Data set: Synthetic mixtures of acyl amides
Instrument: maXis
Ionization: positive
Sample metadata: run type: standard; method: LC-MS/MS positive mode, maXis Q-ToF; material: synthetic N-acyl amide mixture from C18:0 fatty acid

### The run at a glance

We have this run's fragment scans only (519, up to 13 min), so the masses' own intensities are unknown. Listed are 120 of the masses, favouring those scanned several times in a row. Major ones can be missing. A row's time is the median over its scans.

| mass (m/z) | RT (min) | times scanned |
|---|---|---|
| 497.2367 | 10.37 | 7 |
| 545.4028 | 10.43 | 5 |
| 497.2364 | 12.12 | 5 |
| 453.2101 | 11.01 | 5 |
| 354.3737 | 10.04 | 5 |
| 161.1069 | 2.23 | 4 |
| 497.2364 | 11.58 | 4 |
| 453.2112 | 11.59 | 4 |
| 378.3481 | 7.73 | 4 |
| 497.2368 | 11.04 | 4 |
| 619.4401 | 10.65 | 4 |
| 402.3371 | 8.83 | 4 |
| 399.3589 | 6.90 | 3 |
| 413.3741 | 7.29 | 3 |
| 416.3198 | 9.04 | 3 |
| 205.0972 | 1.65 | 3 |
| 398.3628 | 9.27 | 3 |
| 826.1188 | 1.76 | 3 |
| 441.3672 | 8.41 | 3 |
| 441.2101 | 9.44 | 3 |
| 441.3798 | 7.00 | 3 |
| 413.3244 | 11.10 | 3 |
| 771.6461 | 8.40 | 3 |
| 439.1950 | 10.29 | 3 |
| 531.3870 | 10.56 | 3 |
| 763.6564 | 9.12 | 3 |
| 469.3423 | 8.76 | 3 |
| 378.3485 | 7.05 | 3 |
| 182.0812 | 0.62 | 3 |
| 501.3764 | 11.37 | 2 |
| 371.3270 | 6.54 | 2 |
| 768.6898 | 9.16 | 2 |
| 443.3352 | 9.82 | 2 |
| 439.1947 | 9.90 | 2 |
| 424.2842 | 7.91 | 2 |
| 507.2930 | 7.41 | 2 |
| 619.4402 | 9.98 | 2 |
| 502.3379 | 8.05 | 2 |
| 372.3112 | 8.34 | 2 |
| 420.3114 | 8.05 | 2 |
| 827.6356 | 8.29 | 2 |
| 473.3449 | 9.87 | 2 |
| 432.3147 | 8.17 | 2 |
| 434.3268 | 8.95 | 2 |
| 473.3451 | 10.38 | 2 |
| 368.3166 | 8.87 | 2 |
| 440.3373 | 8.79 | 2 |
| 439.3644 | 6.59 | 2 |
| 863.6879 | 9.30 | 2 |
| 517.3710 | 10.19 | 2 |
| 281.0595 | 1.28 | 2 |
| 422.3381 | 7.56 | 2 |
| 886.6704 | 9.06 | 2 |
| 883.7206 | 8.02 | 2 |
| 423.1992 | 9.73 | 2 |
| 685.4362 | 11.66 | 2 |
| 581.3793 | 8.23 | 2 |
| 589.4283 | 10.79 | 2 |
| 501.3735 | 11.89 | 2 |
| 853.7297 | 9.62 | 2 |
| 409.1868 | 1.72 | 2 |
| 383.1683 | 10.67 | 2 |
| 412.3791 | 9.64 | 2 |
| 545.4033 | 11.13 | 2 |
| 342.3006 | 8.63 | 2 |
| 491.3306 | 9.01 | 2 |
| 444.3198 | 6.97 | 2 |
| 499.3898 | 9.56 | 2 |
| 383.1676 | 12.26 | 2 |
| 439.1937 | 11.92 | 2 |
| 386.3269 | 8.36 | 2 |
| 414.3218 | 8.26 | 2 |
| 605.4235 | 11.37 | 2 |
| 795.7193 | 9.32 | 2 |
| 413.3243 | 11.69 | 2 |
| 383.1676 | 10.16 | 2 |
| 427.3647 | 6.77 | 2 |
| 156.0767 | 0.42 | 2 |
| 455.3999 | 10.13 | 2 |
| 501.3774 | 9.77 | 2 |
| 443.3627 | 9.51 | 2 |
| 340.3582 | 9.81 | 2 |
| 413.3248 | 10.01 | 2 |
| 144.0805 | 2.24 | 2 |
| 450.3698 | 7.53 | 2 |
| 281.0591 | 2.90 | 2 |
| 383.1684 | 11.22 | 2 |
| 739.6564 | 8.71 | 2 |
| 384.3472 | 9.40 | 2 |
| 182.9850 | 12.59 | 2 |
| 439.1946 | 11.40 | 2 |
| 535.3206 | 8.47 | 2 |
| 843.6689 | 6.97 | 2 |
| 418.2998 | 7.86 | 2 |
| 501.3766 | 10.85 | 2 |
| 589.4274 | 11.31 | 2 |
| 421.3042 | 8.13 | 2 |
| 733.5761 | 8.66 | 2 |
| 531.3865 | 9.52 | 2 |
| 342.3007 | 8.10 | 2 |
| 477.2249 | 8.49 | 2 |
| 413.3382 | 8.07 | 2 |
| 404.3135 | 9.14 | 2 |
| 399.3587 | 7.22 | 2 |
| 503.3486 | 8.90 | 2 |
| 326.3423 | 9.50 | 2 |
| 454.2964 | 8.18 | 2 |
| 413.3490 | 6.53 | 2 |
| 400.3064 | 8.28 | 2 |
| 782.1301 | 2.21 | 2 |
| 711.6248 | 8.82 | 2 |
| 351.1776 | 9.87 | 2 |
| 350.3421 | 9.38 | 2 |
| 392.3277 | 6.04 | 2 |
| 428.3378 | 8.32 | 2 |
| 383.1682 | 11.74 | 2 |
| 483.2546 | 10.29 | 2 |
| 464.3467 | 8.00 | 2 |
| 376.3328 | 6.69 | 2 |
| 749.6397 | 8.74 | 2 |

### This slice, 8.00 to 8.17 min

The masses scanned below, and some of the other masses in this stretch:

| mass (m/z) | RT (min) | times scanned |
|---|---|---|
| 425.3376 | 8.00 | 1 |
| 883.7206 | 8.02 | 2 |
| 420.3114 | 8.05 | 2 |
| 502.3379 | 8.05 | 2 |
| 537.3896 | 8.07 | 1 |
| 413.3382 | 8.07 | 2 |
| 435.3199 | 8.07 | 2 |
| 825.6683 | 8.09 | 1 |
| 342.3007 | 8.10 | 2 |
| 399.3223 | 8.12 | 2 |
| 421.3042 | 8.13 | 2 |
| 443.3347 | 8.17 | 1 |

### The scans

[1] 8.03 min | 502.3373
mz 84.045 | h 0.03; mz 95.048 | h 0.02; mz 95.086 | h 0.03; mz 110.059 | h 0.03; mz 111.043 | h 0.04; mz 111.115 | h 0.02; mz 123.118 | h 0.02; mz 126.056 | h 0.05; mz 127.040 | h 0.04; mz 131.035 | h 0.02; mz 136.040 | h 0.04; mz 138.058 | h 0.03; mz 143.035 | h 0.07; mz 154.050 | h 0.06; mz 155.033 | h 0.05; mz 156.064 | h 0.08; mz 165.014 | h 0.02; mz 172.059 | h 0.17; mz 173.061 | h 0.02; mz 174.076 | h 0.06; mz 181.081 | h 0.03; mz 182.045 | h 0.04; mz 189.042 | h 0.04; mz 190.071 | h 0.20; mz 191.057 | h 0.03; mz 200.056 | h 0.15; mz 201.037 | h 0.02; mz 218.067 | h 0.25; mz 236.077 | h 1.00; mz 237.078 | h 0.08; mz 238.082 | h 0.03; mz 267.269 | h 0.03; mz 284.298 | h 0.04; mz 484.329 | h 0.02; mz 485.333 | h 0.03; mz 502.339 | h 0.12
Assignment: By mass alone: 174.076 C7H12NO4+, 154.050 C7H8NO3+. No formula scored well. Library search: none.

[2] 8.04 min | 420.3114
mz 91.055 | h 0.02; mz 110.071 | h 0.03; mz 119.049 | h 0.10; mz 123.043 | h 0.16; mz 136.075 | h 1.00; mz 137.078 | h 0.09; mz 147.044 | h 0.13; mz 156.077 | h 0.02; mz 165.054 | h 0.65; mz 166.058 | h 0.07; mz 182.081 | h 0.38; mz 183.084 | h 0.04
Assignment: Tyr-C16:0, C25H41NO4, [M+H]+, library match (level 2). SMILES CCCCCCCCCCCCCCCC(=O)NC(Cc1ccc(O)cc1)C(=O)O Chain, branch and double-bond positions are not determined.
Annotated peaks:
- 182.081 C9H12NO3+
- 165.054 C9H9O3+
- 147.044 C9H7O2+
- 136.075 C8H10NO+
- 119.049 C8H7O+
- 91.055 C7H7+

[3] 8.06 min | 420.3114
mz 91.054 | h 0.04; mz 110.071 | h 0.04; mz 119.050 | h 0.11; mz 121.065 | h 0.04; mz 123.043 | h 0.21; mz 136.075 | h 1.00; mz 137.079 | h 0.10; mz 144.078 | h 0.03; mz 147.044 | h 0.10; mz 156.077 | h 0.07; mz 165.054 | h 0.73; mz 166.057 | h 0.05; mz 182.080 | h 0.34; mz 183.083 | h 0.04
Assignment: C25H41NO4, seen as [M+H]+. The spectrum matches Tyr-C16:0, CCCCCCCCCCCCCCCC(=O)NC(Cc1ccc(O)cc1)C(=O)O (MSI level 2). Chain, branch and double-bond positions are not determined.
Annotated peaks:
- 182.080 C9H12NO3+
- 165.054 C9H9O3+
- 147.044 C9H7O2+
- 136.075 C8H10NO+
- 121.065 C8H9O+
- 119.050 C8H7O+
- 91.054 C7H7+

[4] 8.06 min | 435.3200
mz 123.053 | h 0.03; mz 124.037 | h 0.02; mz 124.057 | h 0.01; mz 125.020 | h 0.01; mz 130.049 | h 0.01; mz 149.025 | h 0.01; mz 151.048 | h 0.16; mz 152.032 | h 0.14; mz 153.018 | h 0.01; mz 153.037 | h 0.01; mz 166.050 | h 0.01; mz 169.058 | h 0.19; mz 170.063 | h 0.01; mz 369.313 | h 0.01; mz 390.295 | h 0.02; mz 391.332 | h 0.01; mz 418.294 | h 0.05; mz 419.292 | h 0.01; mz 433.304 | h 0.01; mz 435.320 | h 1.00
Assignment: C23H44N2O4, [M+Na]+: CCCCCCCCCCCCCCCCCC(=O)NC(CCC(N)=O)C(=O)O or an isomer (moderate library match). The spectrum does not place double bonds or branches.
Annotated peaks:
- 435.320 precursor
- 169.058 C5H10N2NaO3+
- 166.050 C8H8NO3+
- 152.032 C5H7NNaO3+
- 151.048 C5H8N2NaO2+
- 124.037 C4H7NNaO2+

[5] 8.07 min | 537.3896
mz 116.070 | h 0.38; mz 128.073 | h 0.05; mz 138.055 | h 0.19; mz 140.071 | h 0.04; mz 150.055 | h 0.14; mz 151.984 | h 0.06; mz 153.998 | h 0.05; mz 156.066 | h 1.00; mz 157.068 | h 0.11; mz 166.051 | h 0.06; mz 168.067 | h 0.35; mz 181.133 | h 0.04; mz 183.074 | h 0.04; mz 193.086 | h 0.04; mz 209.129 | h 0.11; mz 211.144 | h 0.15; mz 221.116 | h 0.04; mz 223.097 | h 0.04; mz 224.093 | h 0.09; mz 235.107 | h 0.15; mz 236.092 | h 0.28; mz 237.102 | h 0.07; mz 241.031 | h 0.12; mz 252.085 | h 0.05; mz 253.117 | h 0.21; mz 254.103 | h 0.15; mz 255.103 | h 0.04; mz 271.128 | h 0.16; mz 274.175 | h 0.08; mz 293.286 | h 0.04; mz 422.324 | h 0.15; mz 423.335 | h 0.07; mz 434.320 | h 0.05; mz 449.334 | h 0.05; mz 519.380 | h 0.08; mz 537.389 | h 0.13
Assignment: By mass alone: 156.066 C7H10NO3+, 116.070 C5H10NO2+. No formula scored well. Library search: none.

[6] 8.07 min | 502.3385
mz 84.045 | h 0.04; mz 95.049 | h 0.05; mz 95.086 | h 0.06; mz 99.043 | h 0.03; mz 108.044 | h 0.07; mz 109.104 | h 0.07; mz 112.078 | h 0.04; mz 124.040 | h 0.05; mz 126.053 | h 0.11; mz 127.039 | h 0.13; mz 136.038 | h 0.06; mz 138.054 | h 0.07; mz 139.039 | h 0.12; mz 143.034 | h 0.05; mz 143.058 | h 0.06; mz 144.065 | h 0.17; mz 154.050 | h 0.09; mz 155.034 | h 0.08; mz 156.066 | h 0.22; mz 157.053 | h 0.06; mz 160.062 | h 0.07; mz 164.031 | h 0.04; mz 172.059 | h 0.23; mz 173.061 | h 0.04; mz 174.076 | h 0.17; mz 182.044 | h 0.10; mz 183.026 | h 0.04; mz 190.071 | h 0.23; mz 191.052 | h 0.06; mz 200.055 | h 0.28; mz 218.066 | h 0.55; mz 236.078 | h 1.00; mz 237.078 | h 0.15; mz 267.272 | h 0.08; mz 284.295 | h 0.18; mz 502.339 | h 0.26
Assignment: By mass alone: 174.076 C7H12NO4+, 160.062 C7H6N5+, 155.034 C7H7O4+, 154.050 C7H8NO3+, 144.065 C6H10NO3+, 139.039 C7H7O3+, 138.054 C7H8NO2+, 127.039 C6H7O3+, 95.049 C6H7O+. No formula scored well. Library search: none.

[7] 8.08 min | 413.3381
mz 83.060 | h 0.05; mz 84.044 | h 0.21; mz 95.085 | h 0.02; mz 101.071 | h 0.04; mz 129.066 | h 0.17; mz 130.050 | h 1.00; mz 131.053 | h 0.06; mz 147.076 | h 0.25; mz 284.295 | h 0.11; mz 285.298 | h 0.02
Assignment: Appears at about the same time as scan 4, and together they fit one molecule, C23H44N2O4, as [M+Na]+ there and [M+H]+ here. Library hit: CCCCCCCCCCCCCCCCCC(=O)NC(CCC(N)=O)C(=O)O; C23H44N2O4; [M+H]+. Branching and double-bond position are not determined by this spectrum.
Annotated peaks:
- 147.076 C5H11N2O3+
- 130.050 C5H8NO3+
- 129.066 C5H9N2O2+
- 101.071 C4H9N2O+
- 95.085 C7H11+
- 84.044 C4H6NO+
- 83.060 C4H7N2+

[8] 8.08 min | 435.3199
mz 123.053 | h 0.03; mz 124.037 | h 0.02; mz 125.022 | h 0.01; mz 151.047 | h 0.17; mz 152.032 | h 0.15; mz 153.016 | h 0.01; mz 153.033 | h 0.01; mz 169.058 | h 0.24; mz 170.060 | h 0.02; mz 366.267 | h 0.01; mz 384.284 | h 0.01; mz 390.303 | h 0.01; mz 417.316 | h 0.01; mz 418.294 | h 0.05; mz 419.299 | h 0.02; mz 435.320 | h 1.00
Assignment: Appears at about the same time as scan 7, and the two masses fit one molecule, C23H44N2O4, as [M+H]+ there and [M+Na]+ here. Without that clue: [M+Na]+ of C23H44N2O4; a weak lead is N-Stearoyl glutamine, CCCCCCCCCCCCCCCCCC(=O)NC(CCC(N)=O)C(=O)O or something close to it. (p = 0.53).
Annotated peaks:
- 435.320 precursor
- 169.058 C5H10N2NaO3+
- 152.032 C5H7NNaO3+
- 151.047 C5H8N2NaO2+
- 124.037 C4H7NNaO2+

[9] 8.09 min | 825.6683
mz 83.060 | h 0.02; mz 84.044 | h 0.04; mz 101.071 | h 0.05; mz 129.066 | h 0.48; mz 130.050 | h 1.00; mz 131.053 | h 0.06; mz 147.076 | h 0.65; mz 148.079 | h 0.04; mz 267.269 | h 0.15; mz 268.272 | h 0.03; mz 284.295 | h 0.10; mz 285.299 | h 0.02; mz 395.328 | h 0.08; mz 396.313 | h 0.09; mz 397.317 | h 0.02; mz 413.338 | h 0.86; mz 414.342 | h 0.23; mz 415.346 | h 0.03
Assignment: Elutes with scan 7, and together they fit one molecule, C23H44N2O4, as [M+H]+ there and [2M+H]+ here. From this scan alone: [2M+H]+ of C23H44N2O4; probably N-Stearoyl glutamine, CCCCCCCCCCCCCCCCCC(=O)NC(CCC(N)=O)C(=O)O or a near isomer. This ion alone may not settle the call. (p = 0.71).
Annotated peaks:
- 413.338 C26H43N3O+•
- 147.076 C5H11N2O3+
- 130.050 C5H8NO3+
- 129.066 C5H9N2O2+
- 101.071 C4H9N2O+

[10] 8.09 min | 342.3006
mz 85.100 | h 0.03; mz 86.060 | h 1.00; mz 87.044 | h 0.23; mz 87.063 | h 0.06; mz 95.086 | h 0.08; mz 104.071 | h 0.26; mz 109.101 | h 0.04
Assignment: Putatively GABA-C16:0 (C20H39NO3, [M+H]+): CCCCCCCCCCCCCCCC(=O)NCCCC(=O)O Chain, branch and double-bond positions are not determined.
Annotated peaks:
- 109.101 C8H13+
- 104.071 C4H10NO2+
- 95.086 C7H11+
- 87.044 C4H7O2+
- 86.060 C4H8NO+
- 85.100 C6H13+

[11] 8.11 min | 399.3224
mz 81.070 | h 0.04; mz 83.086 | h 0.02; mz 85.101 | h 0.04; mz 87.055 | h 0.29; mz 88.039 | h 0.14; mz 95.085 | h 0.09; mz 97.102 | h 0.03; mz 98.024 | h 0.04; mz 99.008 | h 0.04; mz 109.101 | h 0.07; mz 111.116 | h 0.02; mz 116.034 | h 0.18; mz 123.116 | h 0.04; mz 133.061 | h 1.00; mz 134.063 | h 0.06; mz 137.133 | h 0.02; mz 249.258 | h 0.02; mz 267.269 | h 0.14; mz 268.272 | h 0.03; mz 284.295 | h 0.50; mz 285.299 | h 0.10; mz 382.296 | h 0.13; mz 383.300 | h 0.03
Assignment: Level 2: C22H42N2O4 | [M+H]+ | CCCCCCCCCCCCCCCCCC(=O)NC(CC(N)=O)C(=O)O Branching and double-bond position are not determined by this spectrum.
Annotated peaks:
- 249.258 C18H33+
- 137.133 C10H17+
- 133.061 C4H9N2O3+
- 123.116 C9H15+
- 116.034 C4H6NO3+
- 111.116 C8H15+
- 109.101 C8H13+
- 99.008 C4H3O3+
- 98.024 C4H4NO2+
- 97.102 C7H13+
- 95.085 C7H11+
- 88.039 C3H6NO2+
- 87.055 C3H7N2O+
- 85.101 C6H13+
- 83.086 C6H11+
- 81.070 C6H9+

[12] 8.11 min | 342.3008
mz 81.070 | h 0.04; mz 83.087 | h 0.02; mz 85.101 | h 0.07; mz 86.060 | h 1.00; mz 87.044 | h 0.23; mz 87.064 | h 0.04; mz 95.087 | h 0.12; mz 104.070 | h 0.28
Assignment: C20H39NO3, seen as [M+H]+. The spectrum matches GABA-C16:0, CCCCCCCCCCCCCCCC(=O)NCCCC(=O)O (MSI level 2). Chain, branch and double-bond positions are not determined.
Annotated peaks:
- 104.070 C4H10NO2+
- 87.044 C4H7O2+
- 86.060 C4H8NO+
- 85.101 C6H13+
- 81.070 C6H9+

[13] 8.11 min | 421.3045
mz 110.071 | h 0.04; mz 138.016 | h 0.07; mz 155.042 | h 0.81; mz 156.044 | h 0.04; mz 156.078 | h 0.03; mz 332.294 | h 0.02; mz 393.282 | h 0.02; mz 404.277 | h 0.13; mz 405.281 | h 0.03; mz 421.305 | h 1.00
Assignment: Elutes with scan 11, and together they fit one molecule, C22H42N2O4, as [M+H]+ there and [M+Na]+ here. Without that clue: [M+Na]+ of C22H42N2O4; probably 4-amino-2-(octadecanoylamino)-4-oxobutanoic acid, CCCCCCCCCCCCCCCCCC(=O)NC(CC(N)=O)C(=O)O or a near isomer. (p = 0.75).
Annotated peaks:
- 421.305 precursor
- 404.277 C22H39NNaO4+ (NH3 lost)
- 155.042 C4H8N2NaO3+
- 138.016 C4H5NNaO3+

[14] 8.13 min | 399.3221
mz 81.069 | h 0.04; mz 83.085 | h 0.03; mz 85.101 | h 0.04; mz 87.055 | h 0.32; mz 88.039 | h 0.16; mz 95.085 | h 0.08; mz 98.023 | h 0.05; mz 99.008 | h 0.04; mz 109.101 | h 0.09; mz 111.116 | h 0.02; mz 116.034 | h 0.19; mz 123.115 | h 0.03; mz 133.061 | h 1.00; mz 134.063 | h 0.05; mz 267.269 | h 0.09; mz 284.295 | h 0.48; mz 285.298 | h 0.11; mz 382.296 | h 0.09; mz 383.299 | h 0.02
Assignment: [M+H]+ of C22H42N2O4; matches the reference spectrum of CCCCCCCCCCCCCCCCCC(=O)NC(CC(N)=O)C(=O)O. Branching and double-bond position are not determined by this spectrum.
Annotated peaks:
- 284.295 C18H38NO+
- 267.269 C18H35O+
- 133.061 C4H9N2O3+
- 116.034 C4H6NO3+
- 111.116 C8H15+
- 109.101 C8H13+
- 99.008 C4H3O3+
- 98.023 C4H4NO2+
- 95.085 C7H11+
- 88.039 C3H6NO2+
- 87.055 C3H7N2O+
- 85.101 C6H13+
- 83.085 C6H11+
- 81.069 C6H9+

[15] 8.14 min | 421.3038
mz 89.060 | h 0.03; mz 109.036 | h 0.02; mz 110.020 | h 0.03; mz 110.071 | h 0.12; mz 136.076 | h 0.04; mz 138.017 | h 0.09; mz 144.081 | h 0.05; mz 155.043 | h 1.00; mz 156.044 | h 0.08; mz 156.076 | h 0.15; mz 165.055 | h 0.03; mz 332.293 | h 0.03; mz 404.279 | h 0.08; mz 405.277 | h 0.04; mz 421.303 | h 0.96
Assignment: Appears at about the same time as scan 11, and together they fit one molecule, C22H42N2O4, as [M+H]+ there and [M+Na]+ here. Without that clue: [M+Na]+ of C22H42N2O4; probably 4-amino-2-(octadecanoylamino)-4-oxobutanoic acid, CCCCCCCCCCCCCCCCCC(=O)NC(CC(N)=O)C(=O)O or a near isomer. This ion alone may not settle the call. (p = 0.76).
Annotated peaks:
- 421.303 precursor
- 155.043 C4H8N2NaO3+
- 144.081 C10H10N+
- 138.017 C4H5NNaO3+
- 136.076 C8H10NO+

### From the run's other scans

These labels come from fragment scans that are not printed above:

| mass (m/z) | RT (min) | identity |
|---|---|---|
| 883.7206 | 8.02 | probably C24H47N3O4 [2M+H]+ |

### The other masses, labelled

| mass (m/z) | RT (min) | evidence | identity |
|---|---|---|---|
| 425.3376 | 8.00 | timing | probably [M+H-NH3]+ of the molecule that gives 883.7206 (C24H47N3O4) |
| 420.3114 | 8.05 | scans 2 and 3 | putatively Tyr-C16:0 or an isomer, C25H41NO4 [M+H]+ |
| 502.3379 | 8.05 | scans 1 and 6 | unknown |
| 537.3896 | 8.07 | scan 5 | unknown |
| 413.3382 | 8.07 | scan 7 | putatively CCCCCCCCCCCCCCCCCC(=O)NC(CCC(N)=O)C(=O)O or an isomer, C23H44N2O4 [M+H]+ |
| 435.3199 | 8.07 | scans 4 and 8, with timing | probably [M+Na]+ of the molecule that gives 413.3382 (putatively CCCCCCCCCCCCCCCCCC(=O)NC(CCC(N)=O)C(=O)O or an isomer) |
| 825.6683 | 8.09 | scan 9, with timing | likely N-Stearoyl glutamine or an isomer, C23H44N2O4 [2M+H]+, though it may just be [2M+H]+ of the molecule that gives 413.3382 (putatively CCCCCCCCCCCCCCCCCC(=O)NC(CCC(N)=O)C(=O)O or an isomer) |
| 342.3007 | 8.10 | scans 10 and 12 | putatively GABA-C16:0 or an isomer, C20H39NO3 [M+H]+ |
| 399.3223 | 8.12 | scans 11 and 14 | putatively CCCCCCCCCCCCCCCCCC(=O)NC(CC(N)=O)C(=O)O or an isomer, C22H42N2O4 [M+H]+ |
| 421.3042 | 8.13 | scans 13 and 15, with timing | likely 4-amino-2-(octadecanoylamino)-4-oxobutanoic acid or an isomer, C22H42N2O4 [M+Na]+, though it may just be [M+Na]+ of the molecule that gives 399.3223 (putatively CCCCCCCCCCCCCCCCCC(=O)NC(CC(N)=O)C(=O)O or an isomer) |
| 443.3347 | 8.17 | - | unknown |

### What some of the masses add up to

- At 8.02 min, 2 masses probably come from one molecule, C24H47N3O4: 883.7206 [2M+H]+ and 425.3376 [M+H-NH3]+.
- At 8.07 min, 2 masses probably come from one molecule, putatively CCCCCCCCCCCCCCCCCC(=O)NC(CCC(N)=O)C(=O)O or an isomer (C23H44N2O4): 413.3382 [M+H]+ and 435.3199 [M+Na]+.